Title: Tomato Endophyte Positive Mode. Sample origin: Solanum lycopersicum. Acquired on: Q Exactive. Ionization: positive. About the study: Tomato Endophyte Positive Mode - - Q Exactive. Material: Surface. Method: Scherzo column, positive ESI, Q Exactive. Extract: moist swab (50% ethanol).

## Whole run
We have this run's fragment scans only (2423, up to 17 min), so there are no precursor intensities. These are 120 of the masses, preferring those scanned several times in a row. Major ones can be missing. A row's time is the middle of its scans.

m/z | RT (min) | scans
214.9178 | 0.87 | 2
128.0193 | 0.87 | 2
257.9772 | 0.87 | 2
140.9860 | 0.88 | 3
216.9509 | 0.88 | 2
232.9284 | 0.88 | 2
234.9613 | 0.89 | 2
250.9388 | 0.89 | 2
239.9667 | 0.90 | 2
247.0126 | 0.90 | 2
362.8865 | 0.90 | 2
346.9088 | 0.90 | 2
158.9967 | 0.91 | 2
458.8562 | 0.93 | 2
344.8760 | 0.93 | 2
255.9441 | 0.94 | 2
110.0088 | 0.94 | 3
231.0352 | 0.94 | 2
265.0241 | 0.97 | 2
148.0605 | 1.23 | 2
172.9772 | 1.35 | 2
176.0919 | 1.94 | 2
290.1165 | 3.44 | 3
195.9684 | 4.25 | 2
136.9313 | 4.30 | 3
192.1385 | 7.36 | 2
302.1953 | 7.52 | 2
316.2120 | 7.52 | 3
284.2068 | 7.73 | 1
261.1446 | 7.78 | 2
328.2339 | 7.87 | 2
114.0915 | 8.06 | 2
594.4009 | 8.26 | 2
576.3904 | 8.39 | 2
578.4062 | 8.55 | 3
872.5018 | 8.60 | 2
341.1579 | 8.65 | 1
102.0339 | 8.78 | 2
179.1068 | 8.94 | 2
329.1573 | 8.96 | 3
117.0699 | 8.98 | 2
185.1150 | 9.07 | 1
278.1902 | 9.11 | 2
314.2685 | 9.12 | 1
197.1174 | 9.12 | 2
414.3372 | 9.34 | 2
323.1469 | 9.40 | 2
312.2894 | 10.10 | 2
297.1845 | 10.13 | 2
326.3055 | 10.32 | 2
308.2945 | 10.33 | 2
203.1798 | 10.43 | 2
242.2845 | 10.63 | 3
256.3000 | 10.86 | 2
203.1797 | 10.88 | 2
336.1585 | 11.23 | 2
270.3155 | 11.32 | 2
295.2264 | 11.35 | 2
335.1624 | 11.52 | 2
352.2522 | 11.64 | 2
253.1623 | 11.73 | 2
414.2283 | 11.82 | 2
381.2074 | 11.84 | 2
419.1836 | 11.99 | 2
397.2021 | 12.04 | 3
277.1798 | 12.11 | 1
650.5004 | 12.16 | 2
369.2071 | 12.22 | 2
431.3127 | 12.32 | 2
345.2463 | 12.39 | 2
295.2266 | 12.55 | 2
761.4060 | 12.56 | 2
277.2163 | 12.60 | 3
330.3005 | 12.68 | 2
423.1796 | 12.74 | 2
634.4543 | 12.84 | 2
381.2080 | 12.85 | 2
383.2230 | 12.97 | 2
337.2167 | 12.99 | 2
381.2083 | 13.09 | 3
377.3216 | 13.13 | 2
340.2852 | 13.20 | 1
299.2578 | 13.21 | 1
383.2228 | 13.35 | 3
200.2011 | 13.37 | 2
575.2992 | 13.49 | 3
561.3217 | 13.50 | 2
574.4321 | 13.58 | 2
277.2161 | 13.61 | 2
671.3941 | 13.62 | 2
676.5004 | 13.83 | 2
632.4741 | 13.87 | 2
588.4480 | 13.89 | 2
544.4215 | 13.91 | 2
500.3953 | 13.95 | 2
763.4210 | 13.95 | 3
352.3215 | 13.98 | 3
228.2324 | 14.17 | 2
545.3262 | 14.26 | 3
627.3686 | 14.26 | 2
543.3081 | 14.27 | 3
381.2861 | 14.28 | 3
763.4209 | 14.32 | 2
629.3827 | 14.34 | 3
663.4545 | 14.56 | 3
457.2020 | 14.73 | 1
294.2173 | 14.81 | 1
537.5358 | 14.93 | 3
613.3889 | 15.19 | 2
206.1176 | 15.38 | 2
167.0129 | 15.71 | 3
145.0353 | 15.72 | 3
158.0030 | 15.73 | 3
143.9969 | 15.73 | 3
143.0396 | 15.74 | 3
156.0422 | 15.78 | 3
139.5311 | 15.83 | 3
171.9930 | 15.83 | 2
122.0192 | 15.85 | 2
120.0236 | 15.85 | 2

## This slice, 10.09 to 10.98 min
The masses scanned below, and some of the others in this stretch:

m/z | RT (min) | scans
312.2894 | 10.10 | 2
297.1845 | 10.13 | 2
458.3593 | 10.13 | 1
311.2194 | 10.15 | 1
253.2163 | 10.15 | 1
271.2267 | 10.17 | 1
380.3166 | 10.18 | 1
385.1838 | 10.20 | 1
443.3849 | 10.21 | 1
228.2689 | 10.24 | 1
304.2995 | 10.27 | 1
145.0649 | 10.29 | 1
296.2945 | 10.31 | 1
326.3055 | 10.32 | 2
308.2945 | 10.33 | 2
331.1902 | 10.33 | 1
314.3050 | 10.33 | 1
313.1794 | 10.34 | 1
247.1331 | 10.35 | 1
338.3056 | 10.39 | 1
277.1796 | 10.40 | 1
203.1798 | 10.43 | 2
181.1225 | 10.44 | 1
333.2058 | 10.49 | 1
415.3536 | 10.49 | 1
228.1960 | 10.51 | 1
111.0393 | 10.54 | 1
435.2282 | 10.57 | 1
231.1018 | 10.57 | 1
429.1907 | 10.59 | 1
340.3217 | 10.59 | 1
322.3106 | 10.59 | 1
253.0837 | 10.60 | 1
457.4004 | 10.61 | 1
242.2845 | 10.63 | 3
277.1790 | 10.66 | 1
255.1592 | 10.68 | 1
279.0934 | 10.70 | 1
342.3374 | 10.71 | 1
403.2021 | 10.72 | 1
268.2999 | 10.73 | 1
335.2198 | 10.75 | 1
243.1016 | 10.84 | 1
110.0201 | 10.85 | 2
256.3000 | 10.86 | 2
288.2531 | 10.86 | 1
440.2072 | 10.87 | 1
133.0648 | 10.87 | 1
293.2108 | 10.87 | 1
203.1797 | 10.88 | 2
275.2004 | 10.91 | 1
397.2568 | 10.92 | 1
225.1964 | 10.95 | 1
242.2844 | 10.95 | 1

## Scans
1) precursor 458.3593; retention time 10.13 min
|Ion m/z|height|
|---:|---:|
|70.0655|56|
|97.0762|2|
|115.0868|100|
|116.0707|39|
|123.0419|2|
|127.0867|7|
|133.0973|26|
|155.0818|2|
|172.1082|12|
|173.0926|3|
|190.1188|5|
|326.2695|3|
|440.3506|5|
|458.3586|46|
Ion C24H48N3O5+, likely [M+H]+ of C24H47N3O5; structure open. Estimated probability 0.99. Class: Carboxylic acids and derivatives.
Chance of each structure for C24H47N3O5 [M+H]+:
  0.22 CCCCCCCCCCCCCCC(O)CC(=O)NCC(=O)NC(CCCN)C(=O)O (in silico)
  0.78 something else

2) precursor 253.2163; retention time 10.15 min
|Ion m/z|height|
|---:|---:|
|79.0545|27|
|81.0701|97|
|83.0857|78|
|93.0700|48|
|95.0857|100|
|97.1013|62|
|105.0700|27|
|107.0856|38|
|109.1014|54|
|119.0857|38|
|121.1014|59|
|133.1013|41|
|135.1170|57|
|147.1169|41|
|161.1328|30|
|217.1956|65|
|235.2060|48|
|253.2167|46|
Fragment formulas: 217.1956 C16H25+, 121.1014 C9H13+, 97.1013 C7H13+, 95.0857 C7H11+, 83.0857 C6H11+, 81.0701 C6H9+. Ion formula C16H29O2+; adduct and structure open. Estimated probability 1.00. Class: Fatty Acyls.

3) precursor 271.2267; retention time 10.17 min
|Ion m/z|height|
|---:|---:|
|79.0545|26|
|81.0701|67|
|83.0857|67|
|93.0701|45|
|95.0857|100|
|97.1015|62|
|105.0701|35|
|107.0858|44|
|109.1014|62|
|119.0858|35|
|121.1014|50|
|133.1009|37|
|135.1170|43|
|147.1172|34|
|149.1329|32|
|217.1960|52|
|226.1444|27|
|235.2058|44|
Assigned product ions: 95.0857 C7H11+, 83.0857 C6H11+, 81.0701 C6H9+. Level 3: related to the [M+H]+ ion of 8-hydroxy-8-(3-octyloxiran-2-yl)octanoic acid, CCCCCCCCC1OC1C(O)CCCCCCC(=O)O, with -C2H4O (-44.0262 Da). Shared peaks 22, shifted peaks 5. Likely C16H30O3, observed as [M+H]+. The formula is firmer than the structure.

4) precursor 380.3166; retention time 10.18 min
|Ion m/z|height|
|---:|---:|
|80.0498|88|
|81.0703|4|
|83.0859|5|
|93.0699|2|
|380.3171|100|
Assigned ions: 83.0859 C6H11+, 81.0703 C6H9+, 80.0498 C5H6N+. Tentative composition C23H42NO3+. Estimated probability 0.56.

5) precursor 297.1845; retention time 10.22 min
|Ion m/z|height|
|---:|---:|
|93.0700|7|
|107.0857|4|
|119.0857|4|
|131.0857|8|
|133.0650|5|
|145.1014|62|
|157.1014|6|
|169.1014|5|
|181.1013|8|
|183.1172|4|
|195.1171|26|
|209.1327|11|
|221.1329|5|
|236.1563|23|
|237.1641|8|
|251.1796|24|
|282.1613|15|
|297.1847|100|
Ion formula C20H25O2+; adduct and structure open. Estimated probability 1.00. Class: Prenol lipids.

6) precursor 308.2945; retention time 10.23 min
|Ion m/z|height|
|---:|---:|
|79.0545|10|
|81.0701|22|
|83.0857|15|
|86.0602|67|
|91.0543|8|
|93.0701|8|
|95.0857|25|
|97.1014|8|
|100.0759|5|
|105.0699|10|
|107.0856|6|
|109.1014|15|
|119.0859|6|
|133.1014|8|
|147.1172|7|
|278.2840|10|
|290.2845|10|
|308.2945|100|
Ion formula C20H38NO+; adduct and structure open. Estimated probability 0.96.

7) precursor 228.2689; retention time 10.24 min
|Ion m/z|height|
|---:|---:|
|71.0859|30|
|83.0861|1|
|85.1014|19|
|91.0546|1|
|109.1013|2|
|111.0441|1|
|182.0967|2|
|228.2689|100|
Assigned product ions: 85.1014 C6H13+, 71.0859 C5H11+. Ion formula C15H34N+; adduct and structure open. Estimated probability 1.00. Class: Organonitrogen compounds.

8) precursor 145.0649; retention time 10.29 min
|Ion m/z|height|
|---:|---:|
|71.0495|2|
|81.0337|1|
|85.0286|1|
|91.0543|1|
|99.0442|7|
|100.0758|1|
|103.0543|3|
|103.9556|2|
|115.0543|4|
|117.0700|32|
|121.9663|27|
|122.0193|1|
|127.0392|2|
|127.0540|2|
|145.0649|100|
Fragment formulas: 117.0700 C9H9+, 115.0543 C9H7+. Ion formula C10H9O+; adduct and structure open. Estimated probability 1.00.

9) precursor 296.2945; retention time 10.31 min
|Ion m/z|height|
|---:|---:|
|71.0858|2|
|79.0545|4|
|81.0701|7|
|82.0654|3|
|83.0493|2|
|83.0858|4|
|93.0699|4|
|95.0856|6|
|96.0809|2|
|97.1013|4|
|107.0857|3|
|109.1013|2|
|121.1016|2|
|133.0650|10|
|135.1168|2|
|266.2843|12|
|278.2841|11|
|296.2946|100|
Fragments: 278.2841 C19H36N+, 266.2843 C18H36N+, 81.0701 C6H9+. Ion formula C19H38NO+; adduct and structure open. Estimated probability 1.00.

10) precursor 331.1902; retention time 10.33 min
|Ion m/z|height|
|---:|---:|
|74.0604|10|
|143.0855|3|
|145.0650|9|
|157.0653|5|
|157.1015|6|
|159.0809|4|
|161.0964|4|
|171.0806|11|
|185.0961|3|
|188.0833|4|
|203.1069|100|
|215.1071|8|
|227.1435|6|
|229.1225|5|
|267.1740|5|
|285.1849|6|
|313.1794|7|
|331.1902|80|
Tentatively 15-Hydroxy-7-oxodehydroabietic acid, CC(C)(O)c1ccc2c(c1)C(=O)CC1C(C)(C(=O)O)CCCC21C or a related isomer (C20H26O4, [M+H]+). Estimated probability 0.56.
Chance of each structure for C20H26O4 [M+H]+:
  0.40 15-Hydroxy-7-oxodehydroabietic acid, CC(C)(O)c1ccc2c(c1)C(=O)CC1C(C)(C(=O)O)CCCC21C
  0.60 something else

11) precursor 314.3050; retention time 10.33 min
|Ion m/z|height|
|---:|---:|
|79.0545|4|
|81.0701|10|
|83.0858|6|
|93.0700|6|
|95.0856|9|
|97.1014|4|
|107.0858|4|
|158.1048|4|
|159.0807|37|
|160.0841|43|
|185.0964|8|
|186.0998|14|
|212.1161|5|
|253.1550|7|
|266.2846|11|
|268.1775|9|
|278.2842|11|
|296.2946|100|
Neutral losses: H2O to 296.2946, 2 H2O to 278.2842. Ion C19H40NO2+, likely [M+H]+ of C19H39NO2; structure open. Estimated probability 0.78.

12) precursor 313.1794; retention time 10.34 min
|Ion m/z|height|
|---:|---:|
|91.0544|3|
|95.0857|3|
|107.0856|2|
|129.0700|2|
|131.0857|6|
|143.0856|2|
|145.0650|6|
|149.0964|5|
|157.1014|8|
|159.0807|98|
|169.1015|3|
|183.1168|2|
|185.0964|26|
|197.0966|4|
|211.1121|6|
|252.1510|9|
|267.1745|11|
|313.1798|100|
Elutes with scan 10, and the two masses fit one molecule, C20H26O4, as [M+H]+ there and [M+H-H2O]+ here. The ion is then C20H25O3+.

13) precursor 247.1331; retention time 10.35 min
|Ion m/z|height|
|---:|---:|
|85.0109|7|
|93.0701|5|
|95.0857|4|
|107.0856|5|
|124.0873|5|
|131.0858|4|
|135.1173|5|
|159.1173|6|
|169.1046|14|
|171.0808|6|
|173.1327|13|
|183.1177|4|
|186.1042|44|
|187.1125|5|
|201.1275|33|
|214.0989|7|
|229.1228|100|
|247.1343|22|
Ion formula C15H19O3+; adduct and structure open. Estimated probability 1.00.

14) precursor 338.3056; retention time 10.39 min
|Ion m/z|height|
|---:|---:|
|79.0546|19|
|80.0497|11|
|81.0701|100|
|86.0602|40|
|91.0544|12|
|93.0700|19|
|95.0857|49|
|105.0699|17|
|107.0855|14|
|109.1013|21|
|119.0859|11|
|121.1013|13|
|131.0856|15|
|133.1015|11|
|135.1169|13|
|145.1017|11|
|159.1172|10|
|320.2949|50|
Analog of FA 20:2; mass difference +29.0265, +CH3N. (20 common, 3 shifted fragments) So [M+H]+ of C21H39NO2. The scaffold is a hypothesis.

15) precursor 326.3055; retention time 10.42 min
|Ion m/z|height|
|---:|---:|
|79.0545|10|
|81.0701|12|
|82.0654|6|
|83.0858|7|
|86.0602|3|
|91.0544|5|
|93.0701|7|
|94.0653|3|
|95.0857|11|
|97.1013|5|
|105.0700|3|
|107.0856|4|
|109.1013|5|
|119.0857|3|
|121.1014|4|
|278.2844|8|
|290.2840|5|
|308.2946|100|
Neutral losses: H2O to 308.2946. A weak lead: SPB 20:2;O2, C20H39NO2, [M+H]+. Estimated probability 0.76.

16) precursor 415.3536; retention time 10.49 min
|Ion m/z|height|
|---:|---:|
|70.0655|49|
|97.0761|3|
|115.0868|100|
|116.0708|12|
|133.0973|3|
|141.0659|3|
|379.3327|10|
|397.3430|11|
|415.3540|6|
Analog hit: 3-hydroxyhexadecanoyl ornithine | CCCCCCCCCCCCCC(O)CC(=O)NC(CCCN)C(=O)O | [M+H]+ | delta +28.0313 | +C2H4. (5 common, 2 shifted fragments) Ion C23H47N2O4+, neutral C23H46N2O4. The scaffold is a hypothesis.

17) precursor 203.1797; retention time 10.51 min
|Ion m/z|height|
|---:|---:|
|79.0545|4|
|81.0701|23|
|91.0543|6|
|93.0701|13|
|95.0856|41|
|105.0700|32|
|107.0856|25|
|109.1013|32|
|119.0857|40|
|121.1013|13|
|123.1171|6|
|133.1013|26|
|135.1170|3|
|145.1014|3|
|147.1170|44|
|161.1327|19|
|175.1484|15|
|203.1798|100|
Ion formula C15H23+; adduct and structure open. Estimated probability 1.00.

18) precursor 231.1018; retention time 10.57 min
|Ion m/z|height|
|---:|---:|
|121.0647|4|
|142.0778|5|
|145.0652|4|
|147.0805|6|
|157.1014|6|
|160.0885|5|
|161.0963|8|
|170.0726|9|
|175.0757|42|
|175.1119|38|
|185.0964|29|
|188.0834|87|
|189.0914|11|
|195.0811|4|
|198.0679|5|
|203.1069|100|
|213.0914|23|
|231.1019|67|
Fragment formulas: 203.1069 C13H15O2+, 175.0757 C11H11O2+. Ion formula C14H15O3+; adduct and structure open. Estimated probability 1.00.

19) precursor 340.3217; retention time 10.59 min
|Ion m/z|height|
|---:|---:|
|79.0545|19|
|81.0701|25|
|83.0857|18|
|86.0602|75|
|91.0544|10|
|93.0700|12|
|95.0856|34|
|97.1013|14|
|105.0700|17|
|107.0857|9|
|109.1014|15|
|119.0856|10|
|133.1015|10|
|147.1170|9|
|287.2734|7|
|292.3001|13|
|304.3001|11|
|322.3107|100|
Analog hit: SPB 17:1;O2 | [M+H]+ | delta +54.0470 | +C4H6. 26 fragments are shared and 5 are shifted. Likely C21H41NO2, observed as [M+H]+. Treat the relationship as a lead only.

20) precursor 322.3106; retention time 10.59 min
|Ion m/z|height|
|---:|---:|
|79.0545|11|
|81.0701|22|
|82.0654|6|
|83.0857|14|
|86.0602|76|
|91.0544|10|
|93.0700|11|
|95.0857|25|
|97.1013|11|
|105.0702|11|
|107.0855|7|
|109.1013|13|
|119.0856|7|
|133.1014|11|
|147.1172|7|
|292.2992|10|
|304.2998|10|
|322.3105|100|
Comes out with scan 19, and together they fit one molecule, C21H41NO2, as [M+H]+ there and [M+H-H2O]+ here. So this ion is probably C21H40NO+.

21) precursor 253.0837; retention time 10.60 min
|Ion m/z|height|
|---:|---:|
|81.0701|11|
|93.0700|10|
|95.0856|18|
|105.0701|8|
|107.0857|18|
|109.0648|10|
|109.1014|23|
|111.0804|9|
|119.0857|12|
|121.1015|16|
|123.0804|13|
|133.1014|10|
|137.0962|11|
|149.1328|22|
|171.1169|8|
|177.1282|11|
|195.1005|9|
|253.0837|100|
Ion formula C14H14NaO3+; adduct and structure open. This ion alone may not settle the call. Estimated probability 0.96.

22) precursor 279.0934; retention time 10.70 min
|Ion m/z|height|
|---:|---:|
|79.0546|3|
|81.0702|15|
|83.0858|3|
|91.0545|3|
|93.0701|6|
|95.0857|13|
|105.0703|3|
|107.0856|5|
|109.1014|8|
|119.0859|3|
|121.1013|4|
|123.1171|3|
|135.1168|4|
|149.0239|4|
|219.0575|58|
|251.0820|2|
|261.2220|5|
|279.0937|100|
Ion formula C18H16OP+; adduct and structure open.

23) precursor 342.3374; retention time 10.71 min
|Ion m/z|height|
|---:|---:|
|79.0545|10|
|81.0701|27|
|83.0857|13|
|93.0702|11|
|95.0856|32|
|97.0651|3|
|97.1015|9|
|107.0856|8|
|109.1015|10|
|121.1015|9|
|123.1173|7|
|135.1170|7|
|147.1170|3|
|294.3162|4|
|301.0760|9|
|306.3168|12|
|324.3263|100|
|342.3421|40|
Fragment formulas: 324.3263 C21H42NO+, 306.3168 C21H40N+, 95.0856 C7H11+, 93.0702 C7H9+, 83.0857 C6H11+, 81.0701 C6H9+. Level 3: related to SPB 17:1;O2, with +C4H8 (+56.0626 Da). 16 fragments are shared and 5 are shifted. Likely C21H43NO2, observed as [M+H]+. Treat the relationship as a lead only.

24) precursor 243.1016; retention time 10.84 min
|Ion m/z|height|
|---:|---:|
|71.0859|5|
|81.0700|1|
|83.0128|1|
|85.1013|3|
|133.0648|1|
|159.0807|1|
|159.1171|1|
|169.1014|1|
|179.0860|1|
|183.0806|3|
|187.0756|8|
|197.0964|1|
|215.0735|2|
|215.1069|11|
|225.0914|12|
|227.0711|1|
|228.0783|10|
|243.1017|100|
Fragment formulas: 225.0914 C15H13O2+, 215.1069 C14H15O2+, 197.0964 C14H13O+, 187.0756 C12H11O2+, 183.0806 C13H11O+, 179.0860 C14H11+. Ion formula C15H15O3+; adduct and structure open. Estimated probability 1.00.

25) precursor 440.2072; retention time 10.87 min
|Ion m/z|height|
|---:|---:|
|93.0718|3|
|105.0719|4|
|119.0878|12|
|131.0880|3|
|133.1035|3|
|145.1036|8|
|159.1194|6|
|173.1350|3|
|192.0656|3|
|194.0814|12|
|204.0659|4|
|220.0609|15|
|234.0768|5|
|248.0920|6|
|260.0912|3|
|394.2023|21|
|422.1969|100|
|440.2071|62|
Ion formula C25H30NO6+; adduct and structure open. Estimated probability 0.97.

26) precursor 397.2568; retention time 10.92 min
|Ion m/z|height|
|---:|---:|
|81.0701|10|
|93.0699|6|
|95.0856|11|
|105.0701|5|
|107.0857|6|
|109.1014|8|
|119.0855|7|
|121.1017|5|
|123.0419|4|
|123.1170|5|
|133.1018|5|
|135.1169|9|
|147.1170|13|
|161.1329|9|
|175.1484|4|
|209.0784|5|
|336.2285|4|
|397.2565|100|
Tentative composition C20H38NaO6+. This ion alone may not settle the call. Estimated probability 0.64.

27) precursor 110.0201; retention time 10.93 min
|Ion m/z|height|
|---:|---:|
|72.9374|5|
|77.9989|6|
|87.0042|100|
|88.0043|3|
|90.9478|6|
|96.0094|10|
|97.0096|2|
Likely inorganic or metal-containing ion. Estimated probability 0.92.

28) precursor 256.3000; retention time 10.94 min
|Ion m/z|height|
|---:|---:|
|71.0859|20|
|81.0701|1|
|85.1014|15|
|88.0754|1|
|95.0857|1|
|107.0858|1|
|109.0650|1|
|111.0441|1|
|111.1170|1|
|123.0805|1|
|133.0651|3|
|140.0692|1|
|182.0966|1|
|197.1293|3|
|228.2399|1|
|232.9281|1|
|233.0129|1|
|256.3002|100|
Tentative composition C17H38N+. The call may need more than this one scan. Estimated probability 0.70.
Chance of each structure for C17H38N [M]+:
  0.45 Trimethyltetradecylammonium, CCCCCCCCCCCCCC[N+](C)(C)C
  0.55 something else

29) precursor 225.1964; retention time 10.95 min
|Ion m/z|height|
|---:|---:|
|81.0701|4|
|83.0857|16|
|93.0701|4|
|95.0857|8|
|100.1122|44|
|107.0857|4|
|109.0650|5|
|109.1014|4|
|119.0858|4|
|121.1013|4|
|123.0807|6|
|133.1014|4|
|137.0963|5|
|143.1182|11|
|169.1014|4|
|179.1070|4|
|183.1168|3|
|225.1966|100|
[M+H]+ of C13H24N2O; best candidate, uncertain: Dicyclohexylurea, O=C(NC1CCCCC1)NC1CCCCC1. Estimated probability 0.68.
Chance of each structure for C13H24N2O [M+H]+:
  0.68 Dicyclohexylurea, O=C(NC1CCCCC1)NC1CCCCC1
  0.32 something else

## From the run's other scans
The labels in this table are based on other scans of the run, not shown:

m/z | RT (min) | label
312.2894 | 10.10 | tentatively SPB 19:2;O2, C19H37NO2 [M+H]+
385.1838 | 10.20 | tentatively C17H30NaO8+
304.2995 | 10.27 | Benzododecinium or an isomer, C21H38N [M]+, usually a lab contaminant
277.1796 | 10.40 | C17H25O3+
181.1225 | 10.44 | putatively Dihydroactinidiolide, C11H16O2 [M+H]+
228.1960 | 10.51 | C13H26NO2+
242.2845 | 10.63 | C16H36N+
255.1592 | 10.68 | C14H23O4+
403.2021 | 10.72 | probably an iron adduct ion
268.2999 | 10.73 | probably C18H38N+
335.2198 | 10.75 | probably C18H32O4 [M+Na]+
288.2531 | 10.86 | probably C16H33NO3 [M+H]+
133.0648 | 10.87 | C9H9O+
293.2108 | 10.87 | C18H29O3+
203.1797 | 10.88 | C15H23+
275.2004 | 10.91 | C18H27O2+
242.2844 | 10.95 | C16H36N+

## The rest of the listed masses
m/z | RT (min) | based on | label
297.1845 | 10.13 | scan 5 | C20H25O2+
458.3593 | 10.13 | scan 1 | probably C24H47N3O5 [M+H]+
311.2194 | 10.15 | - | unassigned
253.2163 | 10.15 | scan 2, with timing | probably [M+H-H2O]+ of the molecule that gives 271.2267 (C16H30O3)
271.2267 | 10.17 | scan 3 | probably C16H30O3 [M+H]+
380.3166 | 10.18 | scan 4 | tentatively C23H42NO3+
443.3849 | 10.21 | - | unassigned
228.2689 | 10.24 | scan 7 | C15H34N+
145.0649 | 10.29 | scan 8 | C10H9O+
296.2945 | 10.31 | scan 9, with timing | probably [M+H-H2O]+ of the molecule that gives 314.3050 (C19H39NO2)
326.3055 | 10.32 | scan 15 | tentatively SPB 20:2;O2, C20H39NO2 [M+H]+
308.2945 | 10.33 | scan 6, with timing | probably [M+H-H2O]+ of the molecule that gives 326.3055 (tentatively SPB 20:2;O2)
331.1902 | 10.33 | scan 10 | tentatively 15-Hydroxy-7-oxodehydroabietic acid or an isomer, C20H26O4 [M+H]+
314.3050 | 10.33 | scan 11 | probably C19H39NO2 [M+H]+
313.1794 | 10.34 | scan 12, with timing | probably [M+H-H2O]+ of the molecule that gives 331.1902 (tentatively 15-Hydroxy-7-oxodehydroabietic acid or an isomer)
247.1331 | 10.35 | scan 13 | C15H19O3+
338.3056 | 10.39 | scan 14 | probably C21H39NO2 [M+H]+
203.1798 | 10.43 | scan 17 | C15H23+
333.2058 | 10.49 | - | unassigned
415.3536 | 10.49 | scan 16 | probably C23H46N2O4 [M+H]+
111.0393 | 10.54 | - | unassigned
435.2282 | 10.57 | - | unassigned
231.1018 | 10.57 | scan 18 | C14H15O3+
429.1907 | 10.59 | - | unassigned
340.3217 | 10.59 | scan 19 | probably C21H41NO2 [M+H]+
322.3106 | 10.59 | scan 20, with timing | probably [M+H-H2O]+ of the molecule that gives 340.3217 (C21H41NO2)
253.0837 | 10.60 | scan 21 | probably C14H14NaO3+
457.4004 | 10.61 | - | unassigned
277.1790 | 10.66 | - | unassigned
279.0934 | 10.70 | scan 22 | probably C18H16OP+
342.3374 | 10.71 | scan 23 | probably C21H43NO2 [M+H]+
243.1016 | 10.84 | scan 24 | C15H15O3+
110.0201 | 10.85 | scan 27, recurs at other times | probably an inorganic or metal-containing ion (perhaps background, or a peak's tail)
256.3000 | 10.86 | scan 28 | tentatively C17H38N+
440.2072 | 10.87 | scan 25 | C25H30NO6+
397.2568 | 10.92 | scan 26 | tentatively C20H38NaO6+
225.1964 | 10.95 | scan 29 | tentatively Dicyclohexylurea, C13H24N2O [M+H]+, usually a lab contaminant

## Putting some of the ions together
- At 10.17 min, 2 masses probably come from one molecule, C16H30O3: 271.2267 [M+H]+ and 253.2163 [M+H-H2O]+.
- At 10.32 min, 2 masses probably come from one molecule, tentatively SPB 20:2;O2 (C20H39NO2): 326.3055 [M+H]+ and 308.2945 [M+H-H2O]+.
- At 10.33 min, 2 masses probably come from one molecule, tentatively 15-Hydroxy-7-oxodehydroabietic acid or an isomer (C20H26O4): 331.1902 [M+H]+ and 313.1794 [M+H-H2O]+.
- At 10.33 min, 2 masses probably come from one molecule, C19H39NO2: 314.3050 [M+H]+ and 296.2945 [M+H-H2O]+.
- At 10.59 min, 2 masses probably come from one molecule, C21H41NO2: 340.3217 [M+H]+ and 322.3106 [M+H-H2O]+.